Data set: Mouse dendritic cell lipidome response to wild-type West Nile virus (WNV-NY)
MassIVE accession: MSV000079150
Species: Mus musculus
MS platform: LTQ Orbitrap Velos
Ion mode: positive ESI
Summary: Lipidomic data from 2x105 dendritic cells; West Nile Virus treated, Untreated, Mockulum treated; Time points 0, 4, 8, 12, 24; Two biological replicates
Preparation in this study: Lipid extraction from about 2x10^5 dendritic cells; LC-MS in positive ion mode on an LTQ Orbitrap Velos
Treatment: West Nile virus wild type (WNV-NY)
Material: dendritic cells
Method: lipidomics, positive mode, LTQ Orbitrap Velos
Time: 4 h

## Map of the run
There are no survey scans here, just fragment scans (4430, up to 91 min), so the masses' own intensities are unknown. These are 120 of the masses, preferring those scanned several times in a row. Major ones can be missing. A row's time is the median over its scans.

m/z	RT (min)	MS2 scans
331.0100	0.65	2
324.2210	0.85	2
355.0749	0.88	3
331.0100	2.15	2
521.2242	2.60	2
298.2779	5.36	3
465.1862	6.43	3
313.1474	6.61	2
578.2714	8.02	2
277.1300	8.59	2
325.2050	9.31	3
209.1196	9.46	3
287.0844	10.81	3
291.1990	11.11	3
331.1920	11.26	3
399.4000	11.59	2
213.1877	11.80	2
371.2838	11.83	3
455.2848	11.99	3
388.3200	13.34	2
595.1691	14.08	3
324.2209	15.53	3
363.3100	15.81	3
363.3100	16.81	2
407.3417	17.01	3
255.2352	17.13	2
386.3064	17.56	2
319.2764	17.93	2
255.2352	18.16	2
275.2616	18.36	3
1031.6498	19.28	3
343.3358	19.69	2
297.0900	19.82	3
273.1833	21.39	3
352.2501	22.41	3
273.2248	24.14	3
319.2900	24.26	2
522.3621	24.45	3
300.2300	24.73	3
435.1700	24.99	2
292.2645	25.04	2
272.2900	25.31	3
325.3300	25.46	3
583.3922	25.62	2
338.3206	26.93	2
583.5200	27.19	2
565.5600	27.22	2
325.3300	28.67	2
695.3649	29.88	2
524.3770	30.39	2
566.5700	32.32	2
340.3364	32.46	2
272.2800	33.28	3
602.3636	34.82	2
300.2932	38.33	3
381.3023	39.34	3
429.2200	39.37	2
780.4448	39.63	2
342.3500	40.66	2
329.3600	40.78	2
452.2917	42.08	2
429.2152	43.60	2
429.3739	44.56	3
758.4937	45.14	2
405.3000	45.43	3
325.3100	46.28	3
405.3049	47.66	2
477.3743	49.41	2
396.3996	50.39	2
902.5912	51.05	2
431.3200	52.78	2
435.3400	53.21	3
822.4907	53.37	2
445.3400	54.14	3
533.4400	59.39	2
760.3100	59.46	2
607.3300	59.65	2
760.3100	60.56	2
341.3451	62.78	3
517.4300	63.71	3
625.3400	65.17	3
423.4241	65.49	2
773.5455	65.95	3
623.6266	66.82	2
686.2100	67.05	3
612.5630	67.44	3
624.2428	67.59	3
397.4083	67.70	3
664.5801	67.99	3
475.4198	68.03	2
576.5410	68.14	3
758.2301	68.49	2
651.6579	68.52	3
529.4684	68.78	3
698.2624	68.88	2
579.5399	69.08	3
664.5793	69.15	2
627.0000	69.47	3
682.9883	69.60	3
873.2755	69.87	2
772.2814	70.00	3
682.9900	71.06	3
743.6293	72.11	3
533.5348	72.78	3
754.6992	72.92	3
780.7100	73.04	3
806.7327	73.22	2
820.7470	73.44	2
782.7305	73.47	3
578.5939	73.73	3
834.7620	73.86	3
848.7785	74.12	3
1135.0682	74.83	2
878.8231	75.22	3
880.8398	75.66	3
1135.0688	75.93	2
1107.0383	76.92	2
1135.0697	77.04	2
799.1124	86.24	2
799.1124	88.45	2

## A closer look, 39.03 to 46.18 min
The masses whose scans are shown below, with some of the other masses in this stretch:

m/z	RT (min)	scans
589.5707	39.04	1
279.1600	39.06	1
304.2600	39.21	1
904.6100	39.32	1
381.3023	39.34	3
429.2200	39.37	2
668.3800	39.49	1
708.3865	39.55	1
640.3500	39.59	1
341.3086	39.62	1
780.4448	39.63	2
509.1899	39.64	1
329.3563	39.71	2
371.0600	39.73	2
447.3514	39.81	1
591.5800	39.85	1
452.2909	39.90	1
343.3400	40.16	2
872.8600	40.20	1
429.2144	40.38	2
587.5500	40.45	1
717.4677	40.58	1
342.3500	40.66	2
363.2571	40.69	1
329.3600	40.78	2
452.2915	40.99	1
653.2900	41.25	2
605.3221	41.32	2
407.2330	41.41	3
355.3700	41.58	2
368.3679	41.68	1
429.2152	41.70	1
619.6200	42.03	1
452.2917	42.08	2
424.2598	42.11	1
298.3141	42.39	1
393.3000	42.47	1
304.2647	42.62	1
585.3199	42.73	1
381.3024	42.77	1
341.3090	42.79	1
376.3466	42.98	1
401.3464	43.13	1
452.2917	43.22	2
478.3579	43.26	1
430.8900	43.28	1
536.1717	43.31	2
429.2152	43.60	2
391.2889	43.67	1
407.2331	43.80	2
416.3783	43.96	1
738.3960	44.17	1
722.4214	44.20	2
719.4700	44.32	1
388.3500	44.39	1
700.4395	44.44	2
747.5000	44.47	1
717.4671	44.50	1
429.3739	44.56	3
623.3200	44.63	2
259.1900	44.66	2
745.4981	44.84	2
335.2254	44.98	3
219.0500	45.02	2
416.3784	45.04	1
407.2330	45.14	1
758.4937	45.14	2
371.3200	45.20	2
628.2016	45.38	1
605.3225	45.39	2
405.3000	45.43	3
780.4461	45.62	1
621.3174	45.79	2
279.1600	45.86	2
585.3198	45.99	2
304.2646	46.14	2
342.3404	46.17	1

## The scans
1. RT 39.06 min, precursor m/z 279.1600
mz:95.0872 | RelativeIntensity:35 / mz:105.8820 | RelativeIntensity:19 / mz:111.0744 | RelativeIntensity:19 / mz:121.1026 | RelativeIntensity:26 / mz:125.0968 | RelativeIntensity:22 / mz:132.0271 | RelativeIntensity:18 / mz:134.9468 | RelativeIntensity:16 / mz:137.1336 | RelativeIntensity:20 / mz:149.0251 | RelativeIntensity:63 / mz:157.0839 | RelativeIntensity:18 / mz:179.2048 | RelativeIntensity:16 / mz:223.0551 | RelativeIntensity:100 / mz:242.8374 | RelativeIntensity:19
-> Fragments with one fitting formula: 137.1336 C10H17+, 121.1026 C9H13+, 95.0872 C7H11+.

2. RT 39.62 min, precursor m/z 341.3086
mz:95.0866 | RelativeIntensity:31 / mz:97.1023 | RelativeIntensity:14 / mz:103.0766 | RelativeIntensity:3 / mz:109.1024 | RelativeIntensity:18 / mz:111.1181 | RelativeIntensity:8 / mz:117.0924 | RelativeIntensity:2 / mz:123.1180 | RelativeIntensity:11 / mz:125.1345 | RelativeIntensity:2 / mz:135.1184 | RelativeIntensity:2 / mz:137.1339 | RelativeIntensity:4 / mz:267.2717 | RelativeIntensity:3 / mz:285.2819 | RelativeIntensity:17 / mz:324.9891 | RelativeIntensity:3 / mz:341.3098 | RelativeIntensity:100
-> Composition C21H41O3+; not identified further. Likely class: Glycerolipids.
Annotated peaks: 341.3098 C21H41O3+ precursor | 285.2819 C18H37O2+ | 267.2717 C18H35O+ | 137.1339 C10H17+ | 135.1184 C10H15+ | 125.1345 C9H17+ | 123.1180 C9H15+ | 117.0924 C6H13O2+ | 111.1181 C8H15+ | 109.1024 C8H13+ | 103.0766 C5H11O2+ | 97.1023 C7H13+ | 95.0866 C7H11+

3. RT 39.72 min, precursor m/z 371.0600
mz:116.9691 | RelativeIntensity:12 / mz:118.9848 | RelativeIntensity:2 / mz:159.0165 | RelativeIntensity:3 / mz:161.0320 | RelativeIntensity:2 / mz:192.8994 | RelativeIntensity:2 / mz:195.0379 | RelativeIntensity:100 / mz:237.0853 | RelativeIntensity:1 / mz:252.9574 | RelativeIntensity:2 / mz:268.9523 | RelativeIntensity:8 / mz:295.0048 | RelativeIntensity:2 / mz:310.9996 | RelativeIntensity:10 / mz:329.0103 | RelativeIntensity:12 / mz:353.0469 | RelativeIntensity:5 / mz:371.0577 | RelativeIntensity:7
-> Reads as metal adduct ion.

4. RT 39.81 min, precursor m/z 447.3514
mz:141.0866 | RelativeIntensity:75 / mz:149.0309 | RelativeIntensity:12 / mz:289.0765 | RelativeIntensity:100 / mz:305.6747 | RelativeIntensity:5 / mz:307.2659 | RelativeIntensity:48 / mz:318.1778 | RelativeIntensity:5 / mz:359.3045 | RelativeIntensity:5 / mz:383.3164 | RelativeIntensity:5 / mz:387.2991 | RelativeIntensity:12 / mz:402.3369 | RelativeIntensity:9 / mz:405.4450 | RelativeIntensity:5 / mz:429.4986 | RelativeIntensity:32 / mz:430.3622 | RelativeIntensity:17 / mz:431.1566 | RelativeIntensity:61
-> Ion formula probably C28H47O4+. Much of the strong signal is not assigned to this ion.

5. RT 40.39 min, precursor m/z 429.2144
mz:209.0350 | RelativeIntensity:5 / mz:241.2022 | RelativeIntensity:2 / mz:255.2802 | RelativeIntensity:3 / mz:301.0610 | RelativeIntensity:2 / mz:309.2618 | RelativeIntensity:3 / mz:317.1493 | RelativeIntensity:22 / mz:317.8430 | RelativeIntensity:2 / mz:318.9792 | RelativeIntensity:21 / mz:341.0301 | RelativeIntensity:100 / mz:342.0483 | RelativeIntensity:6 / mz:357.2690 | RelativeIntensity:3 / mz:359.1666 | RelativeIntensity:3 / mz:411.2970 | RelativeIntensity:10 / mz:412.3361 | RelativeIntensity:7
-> Composition C20H38NaO4S2+; not identified further. This ion alone may not settle the call. Much of the strong signal is not assigned to this ion.

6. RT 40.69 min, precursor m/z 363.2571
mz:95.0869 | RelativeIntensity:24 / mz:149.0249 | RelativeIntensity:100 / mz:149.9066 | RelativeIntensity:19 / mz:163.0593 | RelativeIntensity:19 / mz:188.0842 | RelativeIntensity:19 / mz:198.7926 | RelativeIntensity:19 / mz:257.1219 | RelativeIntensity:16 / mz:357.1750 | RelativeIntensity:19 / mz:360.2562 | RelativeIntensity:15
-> Ion formula probably C22H35O4+. Likely class: Benzene and substituted derivatives.
Annotated peaks: 188.0842 C12H12O2+• | 149.0249 C8H5O3+ | 95.0869 C7H11+
Candidates for C22H34O4 [M+H]+, with the chance of each: Diisoheptyl phthalate, CC(C)CCCCOC(=O)c1ccccc1C(=O)OCCCCC(C)C (0.10) | Diheptyl phthalate, CCCCCCCOC(=O)c1ccccc1C(=O)OCCCCCCC (0.04) | other (0.86)

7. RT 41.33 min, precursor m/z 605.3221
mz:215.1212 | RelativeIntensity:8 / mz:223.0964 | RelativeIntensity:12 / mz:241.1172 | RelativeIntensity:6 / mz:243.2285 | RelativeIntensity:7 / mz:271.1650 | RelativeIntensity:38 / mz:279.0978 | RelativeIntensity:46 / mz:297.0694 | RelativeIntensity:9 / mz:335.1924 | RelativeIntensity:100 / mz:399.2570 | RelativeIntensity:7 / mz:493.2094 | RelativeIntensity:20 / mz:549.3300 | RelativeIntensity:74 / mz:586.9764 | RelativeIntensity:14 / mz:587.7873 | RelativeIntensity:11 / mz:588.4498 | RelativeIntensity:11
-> [M+H]+ of C33H50O6P2, probably Bis (2,4-di-tert-butylphenyl) pentaerythritol diphosphite, CC(C)(C)c1ccc(OP2OCC3(CO2)COP(Oc2ccc(C(C)(C)C)cc2C(C)(C)C)OC3)c(C(C)(C)C)c1. Likely class: Benzene and substituted derivatives. This scan alone may not settle the call.
Annotated peaks: 549.3300 C31H51O4P2+ | 335.1924 C16H33O3P2+
Candidates for C33H50O6P2 [M+H]+, with the chance of each: Bis (2,4-di-tert-butylphenyl) pentaerythritol diphosphite, CC(C)(C)c1ccc(OP2OCC3(CO2)COP(Oc2ccc(C(C)(C)C)cc2C(C)(C)C)OC3)c(C(C)(C)C)c1 (0.73) | other (0.27)

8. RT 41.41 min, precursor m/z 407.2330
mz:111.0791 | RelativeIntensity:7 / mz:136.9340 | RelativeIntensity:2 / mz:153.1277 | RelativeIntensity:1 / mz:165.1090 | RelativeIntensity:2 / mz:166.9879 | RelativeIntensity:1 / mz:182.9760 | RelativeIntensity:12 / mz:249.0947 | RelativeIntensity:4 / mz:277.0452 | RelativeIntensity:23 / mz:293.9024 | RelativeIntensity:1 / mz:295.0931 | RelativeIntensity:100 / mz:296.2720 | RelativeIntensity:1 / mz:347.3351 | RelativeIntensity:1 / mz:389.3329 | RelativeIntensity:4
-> Composition C20H39O4S2+; not identified further. This scan alone may not settle the call. Much of the strong signal is not assigned to this ion.

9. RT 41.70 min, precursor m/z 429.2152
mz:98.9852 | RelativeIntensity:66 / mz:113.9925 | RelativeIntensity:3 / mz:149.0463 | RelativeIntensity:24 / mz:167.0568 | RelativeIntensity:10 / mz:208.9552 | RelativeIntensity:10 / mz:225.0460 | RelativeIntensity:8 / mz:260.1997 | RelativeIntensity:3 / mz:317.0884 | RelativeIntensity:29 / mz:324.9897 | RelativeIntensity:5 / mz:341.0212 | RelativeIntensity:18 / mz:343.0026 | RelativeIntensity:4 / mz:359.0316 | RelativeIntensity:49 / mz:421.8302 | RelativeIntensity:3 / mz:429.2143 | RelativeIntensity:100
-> Reads as siloxane background ion.

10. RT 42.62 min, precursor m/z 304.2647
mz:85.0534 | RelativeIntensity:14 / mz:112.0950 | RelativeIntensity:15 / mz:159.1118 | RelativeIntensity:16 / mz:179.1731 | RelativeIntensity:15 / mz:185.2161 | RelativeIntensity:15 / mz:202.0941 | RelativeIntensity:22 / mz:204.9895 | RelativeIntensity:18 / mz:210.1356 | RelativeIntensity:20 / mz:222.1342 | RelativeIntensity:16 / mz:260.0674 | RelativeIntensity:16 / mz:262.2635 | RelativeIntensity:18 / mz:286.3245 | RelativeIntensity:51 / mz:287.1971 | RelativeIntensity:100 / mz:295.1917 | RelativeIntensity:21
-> Ion formula probably C18H35NNaO+. This ion alone may not settle the call. Much of the strong signal is not assigned to this ion.

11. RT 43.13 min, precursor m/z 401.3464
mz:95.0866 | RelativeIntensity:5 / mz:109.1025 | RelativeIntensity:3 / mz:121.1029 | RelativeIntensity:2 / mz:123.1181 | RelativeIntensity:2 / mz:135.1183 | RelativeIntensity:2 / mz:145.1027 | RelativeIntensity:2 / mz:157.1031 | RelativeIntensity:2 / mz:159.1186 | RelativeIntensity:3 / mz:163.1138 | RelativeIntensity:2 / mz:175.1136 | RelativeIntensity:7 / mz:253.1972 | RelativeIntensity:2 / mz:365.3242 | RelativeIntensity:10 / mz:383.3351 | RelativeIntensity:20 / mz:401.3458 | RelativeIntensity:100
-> Composition C27H45O2+; not identified further. Likely class: Steroids and steroid derivatives.
Annotated peaks: 401.3458 C27H45O2+ precursor | 383.3351 C27H43O+ | 365.3242 C27H41+ | 175.1136 C12H15O+ | 163.1138 C11H15O+ | 159.1186 C12H15+ | 157.1031 C12H13+ | 145.1027 C11H13+ | 135.1183 C10H15+ | 123.1181 C9H15+ | 121.1029 C9H13+ | 109.1025 C8H13+ | 95.0866 C7H11+

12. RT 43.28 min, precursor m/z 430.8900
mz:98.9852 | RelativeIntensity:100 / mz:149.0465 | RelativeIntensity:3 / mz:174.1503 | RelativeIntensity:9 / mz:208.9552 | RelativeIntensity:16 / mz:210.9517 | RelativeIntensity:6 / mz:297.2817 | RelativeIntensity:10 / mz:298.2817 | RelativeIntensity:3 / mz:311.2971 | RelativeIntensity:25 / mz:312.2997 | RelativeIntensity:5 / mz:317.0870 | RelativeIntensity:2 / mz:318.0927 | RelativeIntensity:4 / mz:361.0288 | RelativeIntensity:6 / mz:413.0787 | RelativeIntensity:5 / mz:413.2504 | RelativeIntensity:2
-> Reads as inorganic or metal-containing ion.

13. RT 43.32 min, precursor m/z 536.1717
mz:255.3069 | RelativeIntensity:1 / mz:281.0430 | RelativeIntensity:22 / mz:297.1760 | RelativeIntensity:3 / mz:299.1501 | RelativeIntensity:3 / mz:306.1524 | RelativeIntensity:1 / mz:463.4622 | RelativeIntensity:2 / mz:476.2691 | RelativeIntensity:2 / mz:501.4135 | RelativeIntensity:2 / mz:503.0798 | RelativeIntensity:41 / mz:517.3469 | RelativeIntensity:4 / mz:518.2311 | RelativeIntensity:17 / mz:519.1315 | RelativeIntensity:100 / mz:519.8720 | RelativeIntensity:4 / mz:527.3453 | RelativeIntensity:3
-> Reads as siloxane background ion. This scan alone may not settle the call.

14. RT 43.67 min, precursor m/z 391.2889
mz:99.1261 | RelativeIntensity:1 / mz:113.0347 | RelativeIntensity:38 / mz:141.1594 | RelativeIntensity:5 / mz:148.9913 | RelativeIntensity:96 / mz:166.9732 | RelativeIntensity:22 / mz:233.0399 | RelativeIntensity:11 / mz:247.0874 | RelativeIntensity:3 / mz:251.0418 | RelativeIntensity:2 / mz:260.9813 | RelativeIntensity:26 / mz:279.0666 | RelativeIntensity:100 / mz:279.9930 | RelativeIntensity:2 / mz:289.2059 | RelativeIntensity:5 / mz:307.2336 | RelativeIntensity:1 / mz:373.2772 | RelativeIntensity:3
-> Ion formula probably C24H39O4+. This scan alone may not settle the call. Much of the strong signal is not assigned to this ion.

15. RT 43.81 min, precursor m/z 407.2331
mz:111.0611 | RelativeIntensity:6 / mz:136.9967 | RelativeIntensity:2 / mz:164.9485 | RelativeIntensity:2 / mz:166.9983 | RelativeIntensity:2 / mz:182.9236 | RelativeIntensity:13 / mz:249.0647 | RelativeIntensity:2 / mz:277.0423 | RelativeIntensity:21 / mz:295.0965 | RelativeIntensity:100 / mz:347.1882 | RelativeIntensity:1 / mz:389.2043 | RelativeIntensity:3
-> Composition C20H39O4S2+; not identified further. This scan alone may not settle the call. Much of the strong signal is not assigned to this ion.

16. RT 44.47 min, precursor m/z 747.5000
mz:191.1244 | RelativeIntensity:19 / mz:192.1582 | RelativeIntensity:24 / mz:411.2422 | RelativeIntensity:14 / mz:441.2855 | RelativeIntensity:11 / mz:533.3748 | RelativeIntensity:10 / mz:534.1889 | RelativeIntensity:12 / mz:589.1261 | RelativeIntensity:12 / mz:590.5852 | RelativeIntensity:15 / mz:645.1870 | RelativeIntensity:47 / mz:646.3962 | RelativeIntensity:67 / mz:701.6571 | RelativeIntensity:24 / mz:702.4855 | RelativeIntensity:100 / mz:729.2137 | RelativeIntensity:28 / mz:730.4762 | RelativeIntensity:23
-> Ion formula probably C41H73NaO8P+. This scan alone may not settle the call. Much of the strong signal is not assigned to this ion.

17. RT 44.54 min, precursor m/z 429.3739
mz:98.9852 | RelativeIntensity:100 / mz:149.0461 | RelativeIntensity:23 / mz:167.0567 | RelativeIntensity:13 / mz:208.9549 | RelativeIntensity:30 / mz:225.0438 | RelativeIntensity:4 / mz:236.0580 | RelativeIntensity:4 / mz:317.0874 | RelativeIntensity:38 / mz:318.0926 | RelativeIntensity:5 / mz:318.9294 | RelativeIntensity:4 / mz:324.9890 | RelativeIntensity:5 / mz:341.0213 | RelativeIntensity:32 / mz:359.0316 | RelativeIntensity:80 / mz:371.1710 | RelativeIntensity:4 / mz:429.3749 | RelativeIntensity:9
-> Reads as siloxane background ion.

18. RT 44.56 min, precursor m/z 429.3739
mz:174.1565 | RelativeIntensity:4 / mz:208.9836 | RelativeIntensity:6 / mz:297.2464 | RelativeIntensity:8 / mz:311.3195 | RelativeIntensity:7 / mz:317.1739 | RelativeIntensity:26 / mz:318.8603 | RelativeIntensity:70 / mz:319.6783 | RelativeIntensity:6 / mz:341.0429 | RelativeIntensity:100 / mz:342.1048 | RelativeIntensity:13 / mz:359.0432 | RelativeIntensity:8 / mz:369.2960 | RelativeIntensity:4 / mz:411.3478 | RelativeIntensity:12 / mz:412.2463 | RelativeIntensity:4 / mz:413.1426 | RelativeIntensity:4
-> Reads as siloxane background ion. This scan alone may not settle the call.

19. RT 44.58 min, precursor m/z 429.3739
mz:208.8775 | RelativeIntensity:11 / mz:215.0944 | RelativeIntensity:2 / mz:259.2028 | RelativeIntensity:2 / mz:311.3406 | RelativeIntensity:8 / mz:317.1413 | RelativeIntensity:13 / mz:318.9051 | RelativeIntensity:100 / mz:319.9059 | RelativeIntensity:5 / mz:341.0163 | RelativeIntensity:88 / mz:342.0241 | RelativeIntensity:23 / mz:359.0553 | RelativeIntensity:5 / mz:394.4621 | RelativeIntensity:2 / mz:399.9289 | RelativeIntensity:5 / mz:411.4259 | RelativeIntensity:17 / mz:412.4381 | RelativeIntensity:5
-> Reads as siloxane background ion. This scan alone may not settle the call.

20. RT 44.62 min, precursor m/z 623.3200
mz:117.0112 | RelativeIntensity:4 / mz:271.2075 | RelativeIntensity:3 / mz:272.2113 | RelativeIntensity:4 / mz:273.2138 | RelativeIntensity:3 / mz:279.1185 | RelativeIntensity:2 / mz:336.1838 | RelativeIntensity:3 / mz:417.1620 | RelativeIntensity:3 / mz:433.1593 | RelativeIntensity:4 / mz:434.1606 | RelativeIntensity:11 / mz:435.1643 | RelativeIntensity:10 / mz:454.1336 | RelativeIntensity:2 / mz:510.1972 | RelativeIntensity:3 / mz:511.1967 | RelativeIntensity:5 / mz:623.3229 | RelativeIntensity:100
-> Ion formula probably C33H51O7P2+. The selected precursor is its M+2 isotope peak.

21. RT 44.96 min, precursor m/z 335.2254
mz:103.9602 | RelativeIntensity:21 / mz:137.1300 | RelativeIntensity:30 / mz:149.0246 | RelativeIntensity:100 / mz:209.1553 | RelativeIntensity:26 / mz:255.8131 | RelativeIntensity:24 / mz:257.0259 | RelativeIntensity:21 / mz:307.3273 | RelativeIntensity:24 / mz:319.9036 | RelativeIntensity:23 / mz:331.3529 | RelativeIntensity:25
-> Ion formula probably C20H31O4+.

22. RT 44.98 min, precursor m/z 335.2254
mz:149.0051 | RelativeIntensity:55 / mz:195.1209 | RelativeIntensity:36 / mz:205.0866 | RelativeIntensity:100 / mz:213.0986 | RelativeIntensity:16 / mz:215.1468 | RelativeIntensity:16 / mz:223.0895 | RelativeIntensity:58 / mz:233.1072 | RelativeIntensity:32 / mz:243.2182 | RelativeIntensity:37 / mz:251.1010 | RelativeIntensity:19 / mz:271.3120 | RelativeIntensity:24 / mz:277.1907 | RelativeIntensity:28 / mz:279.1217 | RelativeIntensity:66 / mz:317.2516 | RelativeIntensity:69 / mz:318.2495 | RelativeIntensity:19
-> Ion formula probably C20H31O4+. This scan alone may not settle the call. Much of the strong signal is not assigned to this ion.

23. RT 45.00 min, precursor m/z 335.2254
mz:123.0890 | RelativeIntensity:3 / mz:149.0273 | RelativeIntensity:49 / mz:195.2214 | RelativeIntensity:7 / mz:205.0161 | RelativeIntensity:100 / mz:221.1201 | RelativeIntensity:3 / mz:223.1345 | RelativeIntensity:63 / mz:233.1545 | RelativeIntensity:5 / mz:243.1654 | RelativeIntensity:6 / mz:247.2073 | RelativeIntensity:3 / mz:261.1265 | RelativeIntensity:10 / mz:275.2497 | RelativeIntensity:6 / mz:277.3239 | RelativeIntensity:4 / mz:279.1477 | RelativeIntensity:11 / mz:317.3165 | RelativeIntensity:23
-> Ion formula probably C20H31O4+. This scan alone may not settle the call. Much of the strong signal is not assigned to this ion.

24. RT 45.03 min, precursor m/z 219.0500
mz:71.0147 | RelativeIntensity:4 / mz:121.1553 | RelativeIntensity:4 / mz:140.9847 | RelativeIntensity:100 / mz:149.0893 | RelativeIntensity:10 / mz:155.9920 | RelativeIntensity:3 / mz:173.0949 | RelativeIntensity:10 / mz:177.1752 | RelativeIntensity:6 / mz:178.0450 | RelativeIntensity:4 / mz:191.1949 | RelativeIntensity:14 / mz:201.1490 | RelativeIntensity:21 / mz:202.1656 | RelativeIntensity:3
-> Composition C12H11O2S+; not identified further. This scan alone may not settle the call. Much of the strong signal is not assigned to this ion.

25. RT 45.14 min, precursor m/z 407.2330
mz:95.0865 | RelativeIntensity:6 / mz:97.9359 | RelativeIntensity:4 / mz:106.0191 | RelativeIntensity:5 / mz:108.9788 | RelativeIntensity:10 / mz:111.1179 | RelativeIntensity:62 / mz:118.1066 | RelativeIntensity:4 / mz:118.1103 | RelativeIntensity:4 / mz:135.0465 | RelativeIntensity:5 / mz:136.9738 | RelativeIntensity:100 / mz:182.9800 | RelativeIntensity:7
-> C20H39O4S2+; most likely C20H38O4S2 as [M+H]+. No structure assigned.
Annotated peaks: 182.9800 C4H7O4S2+ | 136.9738 C3H5O2S2+ | 111.1179 C8H15+ | 108.9788 C2H5OS2+ | 95.0865 C7H11+
Candidates for C20H38O4S2 [M+H]+, with the chance of each: CCCCC(CC)COC(=O)CSSCC(=O)OCC(CC)CCCC (0.13) | CC(C)CCCCCOC(=O)CSSCC(=O)OCCCCCC(C)C (0.12) | octyl 2-[(2-octoxy-2-oxoethyl)disulfanyl]acetate, CCCCCCCCOC(=O)CSSCC(=O)OCCCCCCCC (0.06) | other (0.69)

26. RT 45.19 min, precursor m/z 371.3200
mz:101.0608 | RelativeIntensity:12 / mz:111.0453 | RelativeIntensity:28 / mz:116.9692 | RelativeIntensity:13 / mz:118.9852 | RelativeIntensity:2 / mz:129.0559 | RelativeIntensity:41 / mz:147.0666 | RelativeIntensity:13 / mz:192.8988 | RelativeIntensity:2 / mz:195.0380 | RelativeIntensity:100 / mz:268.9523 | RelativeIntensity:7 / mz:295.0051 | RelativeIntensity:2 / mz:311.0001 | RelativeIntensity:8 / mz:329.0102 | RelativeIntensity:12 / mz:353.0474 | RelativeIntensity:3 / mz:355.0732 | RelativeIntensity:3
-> Composition C22H43O4+; not identified further. Much of the strong signal is not assigned to this ion.

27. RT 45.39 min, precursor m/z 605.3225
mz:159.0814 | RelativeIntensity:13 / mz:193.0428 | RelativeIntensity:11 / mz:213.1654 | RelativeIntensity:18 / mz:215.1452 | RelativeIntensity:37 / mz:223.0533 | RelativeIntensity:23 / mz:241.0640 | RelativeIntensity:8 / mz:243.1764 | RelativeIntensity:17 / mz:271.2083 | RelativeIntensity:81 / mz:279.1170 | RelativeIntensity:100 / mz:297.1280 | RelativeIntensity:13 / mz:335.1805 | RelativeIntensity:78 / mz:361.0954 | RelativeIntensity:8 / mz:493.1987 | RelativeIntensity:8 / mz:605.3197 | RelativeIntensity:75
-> [M+H]+ of C33H50O6P2; probably Bis (2,4-di-tert-butylphenyl) pentaerythritol diphosphite, CC(C)(C)c1ccc(OP2OCC3(CO2)COP(Oc2ccc(C(C)(C)C)cc2C(C)(C)C)OC3)c(C(C)(C)C)c1 or a near isomer. Likely class: Benzene and substituted derivatives.
Annotated peaks: 605.3197 C33H51O6P2+ precursor | 335.1805 C19H28O3P+ | 279.1170 C15H20O3P+ | 271.2083 C19H27O+ | 243.1764 C17H23O+ | 223.0533 C11H12O3P+ | 215.1452 C15H19O+ | 213.1654 C16H21+ | 159.0814 C11H11O+
Candidates for C33H50O6P2 [M+H]+, with the chance of each: Bis (2,4-di-tert-butylphenyl) pentaerythritol diphosphite, CC(C)(C)c1ccc(OP2OCC3(CO2)COP(Oc2ccc(C(C)(C)C)cc2C(C)(C)C)OC3)c(C(C)(C)C)c1 (0.40) | other (0.60)

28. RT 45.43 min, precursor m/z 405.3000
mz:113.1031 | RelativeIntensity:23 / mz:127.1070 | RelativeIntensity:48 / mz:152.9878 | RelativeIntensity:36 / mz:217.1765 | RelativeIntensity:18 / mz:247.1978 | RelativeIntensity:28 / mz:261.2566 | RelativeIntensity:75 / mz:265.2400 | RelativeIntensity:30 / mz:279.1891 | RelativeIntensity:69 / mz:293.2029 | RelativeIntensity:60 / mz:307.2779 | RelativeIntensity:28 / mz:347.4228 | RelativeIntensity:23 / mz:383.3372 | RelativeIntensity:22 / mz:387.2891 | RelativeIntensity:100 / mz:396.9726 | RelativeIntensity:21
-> Mass differences fit H2O to 387.2891.

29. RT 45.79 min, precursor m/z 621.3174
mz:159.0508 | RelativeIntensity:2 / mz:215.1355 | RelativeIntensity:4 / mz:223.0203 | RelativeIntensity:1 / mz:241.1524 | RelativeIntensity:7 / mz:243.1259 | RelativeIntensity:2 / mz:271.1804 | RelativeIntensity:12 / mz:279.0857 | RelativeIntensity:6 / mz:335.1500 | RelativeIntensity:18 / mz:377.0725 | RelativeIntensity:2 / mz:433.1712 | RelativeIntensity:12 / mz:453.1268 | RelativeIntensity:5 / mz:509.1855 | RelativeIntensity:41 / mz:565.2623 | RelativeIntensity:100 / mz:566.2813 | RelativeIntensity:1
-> Composition C33H51O7P2+; not identified further. This scan alone may not settle the call.

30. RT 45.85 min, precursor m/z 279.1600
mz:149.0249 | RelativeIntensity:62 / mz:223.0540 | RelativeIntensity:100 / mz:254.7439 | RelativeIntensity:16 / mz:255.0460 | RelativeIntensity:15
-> Ion formula probably C16H23O4+. This scan alone may not settle the call.

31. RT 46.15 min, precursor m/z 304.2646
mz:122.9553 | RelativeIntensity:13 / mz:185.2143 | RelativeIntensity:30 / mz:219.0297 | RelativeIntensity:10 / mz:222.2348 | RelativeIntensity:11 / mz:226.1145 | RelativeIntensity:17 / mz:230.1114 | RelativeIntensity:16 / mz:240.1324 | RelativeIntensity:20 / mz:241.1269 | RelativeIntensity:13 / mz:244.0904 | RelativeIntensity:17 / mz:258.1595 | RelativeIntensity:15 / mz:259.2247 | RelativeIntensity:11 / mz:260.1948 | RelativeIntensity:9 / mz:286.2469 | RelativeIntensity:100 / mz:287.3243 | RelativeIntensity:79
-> Ion formula probably C18H35NNaO+. This ion alone may not settle the call. Much of the strong signal is not assigned to this ion.

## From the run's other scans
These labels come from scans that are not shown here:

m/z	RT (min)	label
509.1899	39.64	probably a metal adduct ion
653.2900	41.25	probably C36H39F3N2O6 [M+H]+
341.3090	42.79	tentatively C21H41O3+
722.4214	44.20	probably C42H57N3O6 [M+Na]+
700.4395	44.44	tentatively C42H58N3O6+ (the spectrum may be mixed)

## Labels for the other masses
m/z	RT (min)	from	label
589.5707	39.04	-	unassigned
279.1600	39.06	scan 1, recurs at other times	unassigned (perhaps background, or a peak's tail)
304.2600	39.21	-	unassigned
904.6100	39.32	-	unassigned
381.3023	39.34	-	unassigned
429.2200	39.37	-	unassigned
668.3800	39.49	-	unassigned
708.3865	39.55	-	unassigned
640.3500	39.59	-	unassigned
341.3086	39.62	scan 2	C21H41O3+
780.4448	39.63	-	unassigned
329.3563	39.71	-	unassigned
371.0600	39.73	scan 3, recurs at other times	probably a metal adduct ion (perhaps background, or a peak's tail)
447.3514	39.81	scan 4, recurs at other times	tentatively C28H47O4+ (the spectrum may be mixed) (perhaps background, or a peak's tail)
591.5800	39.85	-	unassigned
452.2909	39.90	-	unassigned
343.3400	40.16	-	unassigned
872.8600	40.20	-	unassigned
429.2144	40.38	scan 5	probably C20H38NaO4S2+ (the spectrum may be mixed)
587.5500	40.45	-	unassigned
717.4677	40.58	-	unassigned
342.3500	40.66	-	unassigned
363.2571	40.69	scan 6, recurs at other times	tentatively C22H35O4+ (perhaps background, or a peak's tail)
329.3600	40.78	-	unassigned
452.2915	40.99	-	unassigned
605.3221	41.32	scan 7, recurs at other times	likely Bis (2,4-di-tert-butylphenyl) pentaerythritol diphosphite, C33H50O6P2 [M+H]+, usually a lab contaminant (perhaps background, or a peak's tail)
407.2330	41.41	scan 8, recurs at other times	probably C20H39O4S2+ (the spectrum may be mixed) (perhaps background, or a peak's tail)
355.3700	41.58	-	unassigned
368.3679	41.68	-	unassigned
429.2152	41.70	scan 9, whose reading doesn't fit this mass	unassigned
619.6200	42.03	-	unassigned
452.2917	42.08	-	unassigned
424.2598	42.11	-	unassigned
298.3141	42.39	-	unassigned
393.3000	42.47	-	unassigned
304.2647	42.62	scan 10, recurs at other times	tentatively C18H35NNaO+ (the spectrum may be mixed) (perhaps background, or a peak's tail)
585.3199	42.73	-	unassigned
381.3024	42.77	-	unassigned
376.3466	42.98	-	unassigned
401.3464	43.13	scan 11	C27H45O2+
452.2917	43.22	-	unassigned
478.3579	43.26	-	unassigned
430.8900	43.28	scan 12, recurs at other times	probably an inorganic or metal-containing ion (perhaps background, or a peak's tail)
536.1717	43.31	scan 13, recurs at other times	probably a siloxane background ion (perhaps background, or a peak's tail)
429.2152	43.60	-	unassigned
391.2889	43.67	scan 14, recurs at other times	tentatively C24H39O4+ (the spectrum may be mixed) (perhaps background, or a peak's tail)
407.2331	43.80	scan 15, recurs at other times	probably C20H39O4S2+ (the spectrum may be mixed) (perhaps background, or a peak's tail)
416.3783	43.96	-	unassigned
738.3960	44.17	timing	probably [M+K]+ of the molecule that gives 722.4214 (C42H57N3O6)
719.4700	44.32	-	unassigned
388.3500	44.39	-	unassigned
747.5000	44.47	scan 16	tentatively C41H73NaO8P+ (the spectrum may be mixed)
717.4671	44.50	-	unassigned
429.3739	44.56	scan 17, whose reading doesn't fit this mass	unassigned
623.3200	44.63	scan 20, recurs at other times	perhaps an isotope peak of C33H51O7P2+ (perhaps background, or a peak's tail)
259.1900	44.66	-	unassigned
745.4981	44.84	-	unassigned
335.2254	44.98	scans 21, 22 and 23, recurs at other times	tentatively C20H31O4+ (perhaps background, or a peak's tail)
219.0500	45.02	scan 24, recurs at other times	probably C12H11O2S+ (the spectrum may be mixed) (perhaps background, or a peak's tail)
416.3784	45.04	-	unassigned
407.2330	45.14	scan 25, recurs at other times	probably C20H38O4S2 [M+H]+ (perhaps background, or a peak's tail)
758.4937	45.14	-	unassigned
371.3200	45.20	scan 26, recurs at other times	probably C22H43O4+ (the spectrum may be mixed) (perhaps background, or a peak's tail)
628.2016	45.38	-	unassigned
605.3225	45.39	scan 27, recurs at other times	likely Bis (2,4-di-tert-butylphenyl) pentaerythritol diphosphite or an isomer, C33H50O6P2 [M+H]+, usually a lab contaminant (perhaps background, or a peak's tail)
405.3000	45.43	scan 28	unassigned
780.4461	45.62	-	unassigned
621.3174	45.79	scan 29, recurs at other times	probably C33H51O7P2+ (perhaps background, or a peak's tail)
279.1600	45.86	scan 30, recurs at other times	tentatively C16H23O4+ (perhaps background, or a peak's tail)
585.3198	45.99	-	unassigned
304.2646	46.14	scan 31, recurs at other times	tentatively C18H35NNaO+ (the spectrum may be mixed) (perhaps background, or a peak's tail)
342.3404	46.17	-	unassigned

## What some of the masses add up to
- At 44.20 min, 2 masses probably come from one molecule, C42H57N3O6: 722.4214 [M+Na]+ and 738.3960 [M+K]+.